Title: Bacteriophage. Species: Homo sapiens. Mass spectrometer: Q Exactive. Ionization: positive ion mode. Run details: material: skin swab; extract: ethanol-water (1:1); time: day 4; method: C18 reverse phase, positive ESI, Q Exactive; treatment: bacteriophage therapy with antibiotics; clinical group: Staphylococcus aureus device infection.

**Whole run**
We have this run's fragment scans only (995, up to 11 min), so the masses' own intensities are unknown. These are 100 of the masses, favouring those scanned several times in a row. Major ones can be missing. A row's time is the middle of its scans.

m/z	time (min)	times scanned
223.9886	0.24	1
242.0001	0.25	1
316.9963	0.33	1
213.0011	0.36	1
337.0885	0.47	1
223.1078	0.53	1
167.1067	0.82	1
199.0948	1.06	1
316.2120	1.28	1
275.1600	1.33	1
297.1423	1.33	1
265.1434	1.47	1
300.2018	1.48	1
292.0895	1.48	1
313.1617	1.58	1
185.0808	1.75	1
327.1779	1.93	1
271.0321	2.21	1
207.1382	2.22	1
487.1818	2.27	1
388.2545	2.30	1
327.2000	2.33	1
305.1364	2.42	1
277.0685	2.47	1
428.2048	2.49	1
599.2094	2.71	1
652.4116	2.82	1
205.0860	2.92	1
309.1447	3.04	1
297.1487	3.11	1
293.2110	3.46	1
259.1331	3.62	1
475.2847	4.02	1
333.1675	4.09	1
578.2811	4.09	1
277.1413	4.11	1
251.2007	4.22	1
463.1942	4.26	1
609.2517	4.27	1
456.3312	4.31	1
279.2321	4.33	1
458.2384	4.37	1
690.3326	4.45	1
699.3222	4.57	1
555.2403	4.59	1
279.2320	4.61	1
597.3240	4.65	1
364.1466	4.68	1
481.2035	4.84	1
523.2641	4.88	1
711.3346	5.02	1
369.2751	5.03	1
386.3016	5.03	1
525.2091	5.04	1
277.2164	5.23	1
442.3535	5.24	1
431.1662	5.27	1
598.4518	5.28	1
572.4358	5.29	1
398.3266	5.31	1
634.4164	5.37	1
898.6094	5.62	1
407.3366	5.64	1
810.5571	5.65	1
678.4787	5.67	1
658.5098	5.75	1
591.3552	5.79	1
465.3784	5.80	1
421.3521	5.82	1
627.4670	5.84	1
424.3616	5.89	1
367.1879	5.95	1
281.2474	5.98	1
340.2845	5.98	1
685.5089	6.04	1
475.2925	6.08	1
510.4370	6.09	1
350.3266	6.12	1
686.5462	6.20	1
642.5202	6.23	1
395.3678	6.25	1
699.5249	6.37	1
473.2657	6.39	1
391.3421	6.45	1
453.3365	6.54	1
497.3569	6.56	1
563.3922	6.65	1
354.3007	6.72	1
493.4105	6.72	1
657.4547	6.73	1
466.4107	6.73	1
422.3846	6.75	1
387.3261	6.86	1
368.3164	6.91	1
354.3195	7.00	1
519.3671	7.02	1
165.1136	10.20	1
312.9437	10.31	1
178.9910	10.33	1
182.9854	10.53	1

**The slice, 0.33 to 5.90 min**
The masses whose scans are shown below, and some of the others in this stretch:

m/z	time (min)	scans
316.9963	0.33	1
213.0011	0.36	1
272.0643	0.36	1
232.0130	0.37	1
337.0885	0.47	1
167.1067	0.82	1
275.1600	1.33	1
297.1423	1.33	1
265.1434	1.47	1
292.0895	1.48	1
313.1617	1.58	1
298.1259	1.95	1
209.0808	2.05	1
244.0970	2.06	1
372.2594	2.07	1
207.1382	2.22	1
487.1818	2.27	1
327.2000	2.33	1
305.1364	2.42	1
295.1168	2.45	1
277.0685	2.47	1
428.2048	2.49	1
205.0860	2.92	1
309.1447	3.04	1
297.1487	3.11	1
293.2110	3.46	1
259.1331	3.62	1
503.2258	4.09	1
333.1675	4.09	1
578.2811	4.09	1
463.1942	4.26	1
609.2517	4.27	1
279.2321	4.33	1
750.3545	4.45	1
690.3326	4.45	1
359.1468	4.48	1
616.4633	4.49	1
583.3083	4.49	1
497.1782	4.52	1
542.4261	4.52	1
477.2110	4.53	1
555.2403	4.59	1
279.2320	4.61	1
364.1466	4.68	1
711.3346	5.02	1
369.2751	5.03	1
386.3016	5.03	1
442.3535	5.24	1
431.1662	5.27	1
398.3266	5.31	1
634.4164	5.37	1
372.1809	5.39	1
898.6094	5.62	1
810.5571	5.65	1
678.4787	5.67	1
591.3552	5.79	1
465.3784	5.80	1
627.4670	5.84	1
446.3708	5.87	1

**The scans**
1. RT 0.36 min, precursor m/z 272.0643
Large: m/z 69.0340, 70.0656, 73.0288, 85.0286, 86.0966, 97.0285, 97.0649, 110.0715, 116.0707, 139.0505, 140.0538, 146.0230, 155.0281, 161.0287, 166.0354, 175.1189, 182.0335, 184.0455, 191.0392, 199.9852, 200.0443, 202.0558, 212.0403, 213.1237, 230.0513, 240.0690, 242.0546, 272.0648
Mass differences fit CH2O to 242.0546. By mass alone: 139.0505 C6H7N2O2+, 116.0707 C5H10NO2+, 110.0715 C5H8N3+, 97.0649 C6H9O+, 97.0285 C5H5O2+, 85.0286 C4H5O2+, 73.0288 C3H5O2+, 70.0656 C4H8N+, 69.0340 C4H5O+. No confident formula. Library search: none.

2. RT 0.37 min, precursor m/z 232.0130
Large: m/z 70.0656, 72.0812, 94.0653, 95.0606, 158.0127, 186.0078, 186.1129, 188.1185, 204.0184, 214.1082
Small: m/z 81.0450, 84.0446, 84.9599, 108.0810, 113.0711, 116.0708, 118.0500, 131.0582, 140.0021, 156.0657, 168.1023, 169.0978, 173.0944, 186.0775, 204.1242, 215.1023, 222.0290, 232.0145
Mass differences fit CO to 204.0184, CH2O2 to 186.0078, C2H2O3 to 158.0127. By mass alone: 95.0606 C5H7N2+, 84.0446 C4H6NO+, 81.0450 C4H5N2+. No confident formula. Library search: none.

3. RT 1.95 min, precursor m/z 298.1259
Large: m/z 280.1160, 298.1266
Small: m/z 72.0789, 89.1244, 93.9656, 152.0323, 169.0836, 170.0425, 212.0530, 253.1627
Ion C12H21NNaO6+, likely [M+Na]+ of C12H21NO6; structure open. Likely class: Carboxylic acids and derivatives.
Candidates for C12H21NO6 [M+Na]+, with the chance of each:
2-(3-hydroxyheptanoylamino)pentanedioic acid, CCCCC(O)CC(=O)NC(CCC(=O)O)C(=O)O (in silico) (5%)
CCCC(O)CCC(=O)NC(CCC(=O)O)C(=O)O (in silico) (4%)
O=C(O)CCC(NC(=O)CCCCCCO)C(=O)O (in silico) (3%)
none of these (88%)
Peaks:
298.1266: C12H21NNaO6+ (precursor)
280.1160: C12H19NNaO5+ loss of H2O
212.0530: C7H11NNaO5+ loss of C5H10O
170.0425: C5H9NNaO4+
169.0836: C7H14NaO3+
152.0323: C5H7NNaO3+

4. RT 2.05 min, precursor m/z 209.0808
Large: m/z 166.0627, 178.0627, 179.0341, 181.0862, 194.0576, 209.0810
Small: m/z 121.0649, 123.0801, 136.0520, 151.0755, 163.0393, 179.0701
Ion formula C11H13O4+; adduct and structure open.
Peaks:
209.0810: C11H13O4+ (precursor)
194.0576: C10H10O4+•
181.0862: C10H13O3+ loss of CO
179.0341: C9H7O4+ loss of C2H6
178.0627: C10H10O3+•
166.0627: C9H10O3+•
163.0393: C9H7O3+ loss of C2H6O
151.0755: C9H11O2+ loss of C2H2O2

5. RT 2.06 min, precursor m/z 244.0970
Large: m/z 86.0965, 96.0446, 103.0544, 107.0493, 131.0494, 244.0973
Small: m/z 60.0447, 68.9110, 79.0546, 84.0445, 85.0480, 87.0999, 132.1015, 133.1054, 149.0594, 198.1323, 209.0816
Ion C14H14NO3+, likely [M]+ of C14H14NO3; structure open.
Candidates for C14H14NO3 [M]+, with the chance of each:
2-(3-hydroxypyridin-1-ium-1-yl)-3-phenylpropanoate, O=C(O)C(Cc1ccccc1)[n+]1cccc(O)c1 (46%)
none of these (54%)
Peaks:
244.0973: C14H14NO3+ (precursor)
149.0594: C9H9O2+ loss of C5H5NO
131.0494: C9H7O+
107.0493: C7H7O+
103.0544: C8H7+
96.0446: C5H6NO+
84.0445: C4H6NO+
79.0546: C6H7+
60.0447: C2H6NO+

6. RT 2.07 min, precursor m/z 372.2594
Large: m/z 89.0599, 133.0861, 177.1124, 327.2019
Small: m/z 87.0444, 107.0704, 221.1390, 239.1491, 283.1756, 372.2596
Ion C16H38NO8+, likely [M+NH4]+ of C16H34O8; structure open.
Candidates for C16H34O8 [M+NH4]+, with the chance of each:
CCOCCOCCOCCOCCOCCOCCOCCO (20%)
none of these (80%)
Peaks:
372.2596: C16H38NO8+ (precursor)
327.2019: C14H31O8+ loss of C2H7N
283.1756: C12H27O7+ loss of C4H11NO
239.1491: C10H23O6+
177.1124: C8H17O4+
133.0861: C6H13O3+
89.0599: C4H9O2+

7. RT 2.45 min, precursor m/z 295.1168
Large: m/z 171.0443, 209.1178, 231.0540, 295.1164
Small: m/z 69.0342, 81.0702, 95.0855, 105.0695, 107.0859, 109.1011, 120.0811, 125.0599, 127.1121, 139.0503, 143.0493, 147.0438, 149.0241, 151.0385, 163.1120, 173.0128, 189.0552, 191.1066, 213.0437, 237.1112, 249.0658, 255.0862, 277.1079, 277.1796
By mass alone: 163.1120 C11H15O+, 139.0503 C6H7N2O2+, 127.1121 C8H15O+, 125.0599 C7H9O2+, 120.0811 C8H10N+, 109.1011 C8H13+, 107.0859 C8H11+, 105.0695 C8H9+, 95.0855 C7H11+, 81.0702 C6H9+. No confident formula. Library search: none.

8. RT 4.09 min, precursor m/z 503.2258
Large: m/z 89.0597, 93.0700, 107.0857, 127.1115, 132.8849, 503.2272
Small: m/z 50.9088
By mass alone: 127.1115 C8H15O+, 107.0857 C8H11+, 93.0700 C7H9+, 89.0597 C4H9O2+. Candidate ion formulas, none certain: C25H36NaO9+ 0.31. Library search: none.

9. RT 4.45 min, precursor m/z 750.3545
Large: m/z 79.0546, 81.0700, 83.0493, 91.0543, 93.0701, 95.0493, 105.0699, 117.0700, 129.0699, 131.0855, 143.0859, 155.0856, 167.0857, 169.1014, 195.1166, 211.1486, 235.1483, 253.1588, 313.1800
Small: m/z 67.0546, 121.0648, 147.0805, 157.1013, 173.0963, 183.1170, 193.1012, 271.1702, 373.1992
Ion C34H56NO17+, likely [M+NH4]+ of C34H52O17; structure open.
Peaks:
313.1800: C20H25O3+
271.1702: C18H23O2+
253.1588: C18H21O+
235.1483: C18H19+
211.1486: C16H19+
195.1166: C15H15+
193.1012: C15H13+
183.1170: C14H15+
173.0963: C12H13O+
169.1014: C13H13+
167.0857: C13H11+
157.1013: C12H13+
155.0856: C12H11+
147.0805: C10H11O+
143.0859: C11H11+
131.0855: C10H11+
129.0699: C10H9+
121.0648: C8H9O+
117.0700: C9H9+
105.0699: C8H9+
95.0493: C6H7O+
93.0701: C7H9+
91.0543: C7H7+
83.0493: C5H7O+
81.0700: C6H9+
79.0546: C6H7+
67.0546: C5H7+

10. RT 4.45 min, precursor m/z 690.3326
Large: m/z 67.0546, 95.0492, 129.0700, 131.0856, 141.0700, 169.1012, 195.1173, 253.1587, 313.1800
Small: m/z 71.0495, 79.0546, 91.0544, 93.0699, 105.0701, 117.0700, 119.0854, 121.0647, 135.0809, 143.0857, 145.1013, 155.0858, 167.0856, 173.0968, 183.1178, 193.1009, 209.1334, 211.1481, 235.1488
Ion C32H52NO15+, likely [M+NH4]+ of C32H48O15; structure open.
Peaks:
313.1800: C20H25O3+
253.1587: C18H21O+
235.1488: C18H19+
211.1481: C16H19+
209.1334: C16H17+
195.1173: C15H15+
193.1009: C15H13+
183.1178: C14H15+
173.0968: C12H13O+
169.1012: C13H13+
167.0856: C13H11+
155.0858: C12H11+
145.1013: C11H13+
143.0857: C11H11+
141.0700: C11H9+
135.0809: C9H11O+
131.0856: C10H11+
129.0700: C10H9+
121.0647: C8H9O+
119.0854: C9H11+
117.0700: C9H9+
105.0701: C8H9+
95.0492: C6H7O+
93.0699: C7H9+
91.0544: C7H7+
79.0546: C6H7+
71.0495: C4H7O+
67.0546: C5H7+

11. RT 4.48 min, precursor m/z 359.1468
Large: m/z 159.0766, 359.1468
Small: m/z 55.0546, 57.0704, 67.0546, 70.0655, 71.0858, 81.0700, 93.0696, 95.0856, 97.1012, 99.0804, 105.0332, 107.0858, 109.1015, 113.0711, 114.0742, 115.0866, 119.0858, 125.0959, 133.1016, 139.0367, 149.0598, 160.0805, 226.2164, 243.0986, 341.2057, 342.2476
By mass alone: 159.0766 C6H11N2O3+, 133.1016 C10H13+, 125.0959 C8H13O+, 119.0858 C9H11+, 115.0866 C5H11N2O+, 113.0711 C5H9N2O+, 109.1015 C8H13+, 107.0858 C8H11+, 105.0332 C7H5O+, 99.0804 C6H11O+, 97.1012 C7H13+, 95.0856 C7H11+, 93.0696 C7H9+, 81.0700 C6H9+, 71.0858 C5H11+, 70.0655 C4H8N+, 67.0546 C5H7+, 57.0704 C4H9+, 55.0546 C4H7+. No confident formula. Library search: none.

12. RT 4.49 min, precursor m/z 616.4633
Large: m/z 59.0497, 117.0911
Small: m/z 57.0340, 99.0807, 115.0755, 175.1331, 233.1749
[M+NH4]+ of C30H62O11, probably PPG (10), CC(O)COC(C)COC(C)COC(C)COC(C)COC(C)COC(C)COC(C)COC(C)COC(C)CO.
Candidates for C30H62O11 [M+NH4]+, with the chance of each:
PPG (10), CC(O)COC(C)COC(C)COC(C)COC(C)COC(C)COC(C)COC(C)COC(C)COC(C)CO (81%)
CC(O)COC(C)COC(C)COC(C)COC(C)COCC(C)OCC(C)OCC(C)OCC(C)OCC(C)O (6%)
none of these (13%)
Peaks:
175.1331: C9H19O3+
117.0911: C6H13O2+
59.0497: C3H7O+
57.0340: C3H5O+

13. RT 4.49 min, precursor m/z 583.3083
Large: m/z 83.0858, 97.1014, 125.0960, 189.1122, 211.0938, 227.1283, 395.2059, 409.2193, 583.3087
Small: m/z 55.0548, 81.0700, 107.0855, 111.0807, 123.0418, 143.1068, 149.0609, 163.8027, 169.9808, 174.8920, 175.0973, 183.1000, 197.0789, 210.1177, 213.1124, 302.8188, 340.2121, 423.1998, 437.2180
Best ion formula, uncertain: C28H48NaO11+.
Peaks:
583.3087: C28H48NaO11+ (precursor)
423.1998: C20H32NaO8+
409.2193: C20H34NaO7+
395.2059: C21H31O7+
227.1283: C12H19O4+
213.1124: C11H17O4+
211.0938: C9H16NaO4+
197.0789: C8H14NaO4+
189.1122: C9H17O4+
183.1000: C8H16NaO3+
175.0973: C8H15O4+
143.1068: C8H15O2+
125.0960: C8H13O+
123.0418: C5H8NaO2+
111.0807: C7H11O+
107.0855: C8H11+
97.1014: C7H13+
83.0858: C6H11+
81.0700: C6H9+
55.0548: C4H7+

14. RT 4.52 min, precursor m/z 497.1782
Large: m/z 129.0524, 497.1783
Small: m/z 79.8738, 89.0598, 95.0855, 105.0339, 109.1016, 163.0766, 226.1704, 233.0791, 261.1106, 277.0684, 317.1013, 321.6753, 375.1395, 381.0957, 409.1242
Ion C25H30NaO9+, likely [M+Na]+ of C25H30O9; structure open.
Peaks:
497.1783: C25H30NaO9+ (precursor)
381.0957: C19H18NaO7+
317.1013: C17H17O6+
277.0684: C12H14NaO6+
261.1106: C13H18NaO4+
233.0791: C11H14NaO4+
129.0524: C4H10NaO3+
109.1016: C8H13+
105.0339: C7H5O+
95.0855: C7H11+
89.0598: C4H9O2+

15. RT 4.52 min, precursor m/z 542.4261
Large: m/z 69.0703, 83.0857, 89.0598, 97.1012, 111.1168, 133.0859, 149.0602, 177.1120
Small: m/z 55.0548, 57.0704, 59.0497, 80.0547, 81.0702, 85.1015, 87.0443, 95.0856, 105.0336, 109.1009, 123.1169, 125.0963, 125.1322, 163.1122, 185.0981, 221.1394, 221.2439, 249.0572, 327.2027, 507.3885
Ion C27H60NO9+, likely [M+NH4]+ of C27H56O9; structure open. Likely class: Organooxygen compounds.
Candidates for C27H56O9 [M+NH4]+, with the chance of each:
CCCCCCCCCCCC(O)COCCOCCOCCOCCOCCOCCOCCO (in silico) (9%)
CCCCCCCCCCCCOCOCCOCCOCCOCCOCCOCCOCCO (5%)
none of these (86%)
Peaks:
507.3885: C27H55O8+ loss of H2O + NH3
327.2027: C14H31O8+
221.1394: C10H21O5+
177.1120: C8H17O4+
163.1122: C11H15O+
149.0602: C9H9O2+
133.0859: C6H13O3+
125.1322: C9H17+
125.0963: C8H13O+
123.1169: C9H15+
111.1168: C8H15+
109.1009: C8H13+
105.0336: C7H5O+
97.1012: C7H13+
95.0856: C7H11+
89.0598: C4H9O2+
87.0443: C4H7O2+
85.1015: C6H13+
83.0857: C6H11+
81.0702: C6H9+
69.0703: C5H9+
59.0497: C3H7O+
57.0704: C4H9+
55.0548: C4H7+

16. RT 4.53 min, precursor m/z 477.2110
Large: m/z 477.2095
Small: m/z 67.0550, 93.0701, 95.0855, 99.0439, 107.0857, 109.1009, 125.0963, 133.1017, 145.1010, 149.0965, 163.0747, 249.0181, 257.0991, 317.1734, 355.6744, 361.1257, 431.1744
Best ion formula, uncertain: C23H34NaO9+. This scan alone may not settle the call.
Peaks:
477.2095: C23H34NaO9+ (precursor)
361.1257: C17H22NaO7+
317.1734: C17H26NaO4+
257.0991: C10H18NaO6+
163.0747: C10H11O2+
149.0965: C10H13O+
145.1010: C11H13+
133.1017: C10H13+
125.0963: C8H13O+
109.1009: C8H13+
107.0857: C8H11+
99.0439: C5H7O2+
95.0855: C7H11+
93.0701: C7H9+
67.0550: C5H7+

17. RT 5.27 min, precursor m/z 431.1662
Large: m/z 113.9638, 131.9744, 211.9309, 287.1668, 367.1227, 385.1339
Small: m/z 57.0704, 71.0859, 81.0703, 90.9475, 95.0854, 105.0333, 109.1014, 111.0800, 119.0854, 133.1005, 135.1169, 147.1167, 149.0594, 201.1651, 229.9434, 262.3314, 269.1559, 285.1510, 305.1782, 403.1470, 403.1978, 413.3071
By mass alone: 147.1167 C11H15+, 135.1169 C10H15+, 119.0854 C9H11+, 111.0800 C7H11O+, 109.1014 C8H13+, 95.0854 C7H11+, 81.0703 C6H9+, 71.0859 C5H11+, 57.0704 C4H9+. No confident formula. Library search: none.

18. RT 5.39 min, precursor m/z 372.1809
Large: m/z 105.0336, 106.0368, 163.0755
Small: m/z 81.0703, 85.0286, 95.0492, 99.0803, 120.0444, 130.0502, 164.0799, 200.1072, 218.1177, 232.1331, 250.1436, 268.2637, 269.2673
Best ion formula, uncertain: C21H26NO5+.
Peaks:
250.1436: C14H20NO3+
218.1177: C13H16NO2+
200.1072: C13H14NO+
163.0755: C10H11O2+
105.0336: C7H5O+
85.0286: C4H5O2+

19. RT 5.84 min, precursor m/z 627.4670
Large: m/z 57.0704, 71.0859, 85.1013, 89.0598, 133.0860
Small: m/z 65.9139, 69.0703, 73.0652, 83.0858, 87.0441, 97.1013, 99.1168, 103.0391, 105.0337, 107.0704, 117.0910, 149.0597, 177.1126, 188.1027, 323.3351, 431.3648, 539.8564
[M+H]+ of C32H66O11; a weak lead is CCCCCCCCCCCCOCCOCCOCCOCCOCCOCCOCCOCCOCCOCCO or something close to it.
Peaks:
177.1126: C8H17O4+
149.0597: C9H9O2+
133.0860: C6H13O3+
117.0910: C6H13O2+
103.0391: C4H7O3+
89.0598: C4H9O2+
87.0441: C4H7O2+
85.1013: C6H13+
73.0652: C4H9O+
71.0859: C5H11+
69.0703: C5H9+
57.0704: C4H9+

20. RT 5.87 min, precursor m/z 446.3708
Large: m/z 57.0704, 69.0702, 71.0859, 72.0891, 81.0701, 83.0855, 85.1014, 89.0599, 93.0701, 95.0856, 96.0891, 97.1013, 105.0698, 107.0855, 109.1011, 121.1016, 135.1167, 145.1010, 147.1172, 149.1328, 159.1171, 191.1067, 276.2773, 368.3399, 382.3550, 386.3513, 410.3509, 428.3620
Ion formula C29H49O3+; adduct and structure open. The selected precursor is its M+1 isotope peak.

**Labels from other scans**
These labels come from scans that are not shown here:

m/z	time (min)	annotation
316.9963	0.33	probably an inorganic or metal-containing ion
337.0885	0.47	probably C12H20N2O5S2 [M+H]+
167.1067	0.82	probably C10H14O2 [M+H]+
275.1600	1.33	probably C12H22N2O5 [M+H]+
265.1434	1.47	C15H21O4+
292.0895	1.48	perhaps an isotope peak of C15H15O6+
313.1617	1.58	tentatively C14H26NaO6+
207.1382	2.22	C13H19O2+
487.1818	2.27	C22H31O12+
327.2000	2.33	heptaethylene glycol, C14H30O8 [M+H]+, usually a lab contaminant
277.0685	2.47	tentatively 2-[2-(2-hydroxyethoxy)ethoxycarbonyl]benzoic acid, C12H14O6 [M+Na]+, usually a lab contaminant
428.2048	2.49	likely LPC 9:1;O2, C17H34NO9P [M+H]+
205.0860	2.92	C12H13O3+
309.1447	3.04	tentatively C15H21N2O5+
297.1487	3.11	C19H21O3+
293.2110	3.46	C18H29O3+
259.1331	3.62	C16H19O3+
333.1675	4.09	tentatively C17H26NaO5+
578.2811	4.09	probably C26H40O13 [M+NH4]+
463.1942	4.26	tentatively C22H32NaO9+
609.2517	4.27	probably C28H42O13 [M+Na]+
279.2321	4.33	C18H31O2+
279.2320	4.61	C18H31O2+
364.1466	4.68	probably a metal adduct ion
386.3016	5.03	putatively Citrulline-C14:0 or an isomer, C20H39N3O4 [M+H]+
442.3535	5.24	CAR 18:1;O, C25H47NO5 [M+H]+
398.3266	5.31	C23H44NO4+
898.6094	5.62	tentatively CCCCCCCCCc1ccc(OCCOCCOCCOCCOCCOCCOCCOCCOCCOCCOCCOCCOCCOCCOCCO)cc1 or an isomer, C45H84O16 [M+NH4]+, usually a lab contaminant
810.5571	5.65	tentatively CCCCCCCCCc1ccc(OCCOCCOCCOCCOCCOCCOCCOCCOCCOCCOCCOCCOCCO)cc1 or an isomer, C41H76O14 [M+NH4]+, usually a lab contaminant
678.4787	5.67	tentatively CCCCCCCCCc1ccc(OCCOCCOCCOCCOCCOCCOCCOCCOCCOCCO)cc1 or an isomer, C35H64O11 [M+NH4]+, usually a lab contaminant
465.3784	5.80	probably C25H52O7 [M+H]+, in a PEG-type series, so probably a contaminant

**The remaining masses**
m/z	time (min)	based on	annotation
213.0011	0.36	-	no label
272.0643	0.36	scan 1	no label
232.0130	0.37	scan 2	no label
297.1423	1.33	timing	probably [M+Na]+ of the molecule that gives 275.1600 (C12H22N2O5)
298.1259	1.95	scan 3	probably C12H21NO6 [M+Na]+
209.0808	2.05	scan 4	C11H13O4+
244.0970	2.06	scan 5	probably C14H14NO3 [M]+
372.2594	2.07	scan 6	probably C16H34O8 [M+NH4]+, in a PEG-type series, so probably a contaminant
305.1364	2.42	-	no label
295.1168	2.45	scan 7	no label
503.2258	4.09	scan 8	no label
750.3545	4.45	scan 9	probably C34H52O17 [M+NH4]+
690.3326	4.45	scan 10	probably C32H48O15 [M+NH4]+
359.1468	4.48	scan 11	no label
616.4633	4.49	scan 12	likely PPG (10), C30H62O11 [M+NH4]+, usually a lab contaminant
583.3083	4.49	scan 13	tentatively C28H48NaO11+
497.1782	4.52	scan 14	probably C25H30O9 [M+Na]+
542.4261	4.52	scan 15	probably C27H56O9 [M+NH4]+
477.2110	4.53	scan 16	tentatively C23H34NaO9+
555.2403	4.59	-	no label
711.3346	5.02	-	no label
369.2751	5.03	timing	probably [M+H-NH3]+ of the molecule that gives 386.3016 (putatively Citrulline-C14:0 or an isomer)
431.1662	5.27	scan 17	no label
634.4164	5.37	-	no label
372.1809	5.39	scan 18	tentatively C21H26NO5+
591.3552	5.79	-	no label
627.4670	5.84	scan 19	tentatively CCCCCCCCCCCCOCCOCCOCCOCCOCCOCCOCCOCCOCCOCCO or an isomer, C32H66O11 [M+H]+, usually a lab contaminant
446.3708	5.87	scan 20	perhaps an isotope peak of C29H49O3+

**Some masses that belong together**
- At 1.33 min, 2 masses probably come from one molecule, C12H22N2O5: 275.1600 [M+H]+ and 297.1423 [M+Na]+.
- At 5.03 min, 2 masses probably come from one molecule, putatively Citrulline-C14:0 or an isomer (C20H39N3O4): 386.3016 [M+H]+ and 369.2751 [M+H-NH3]+.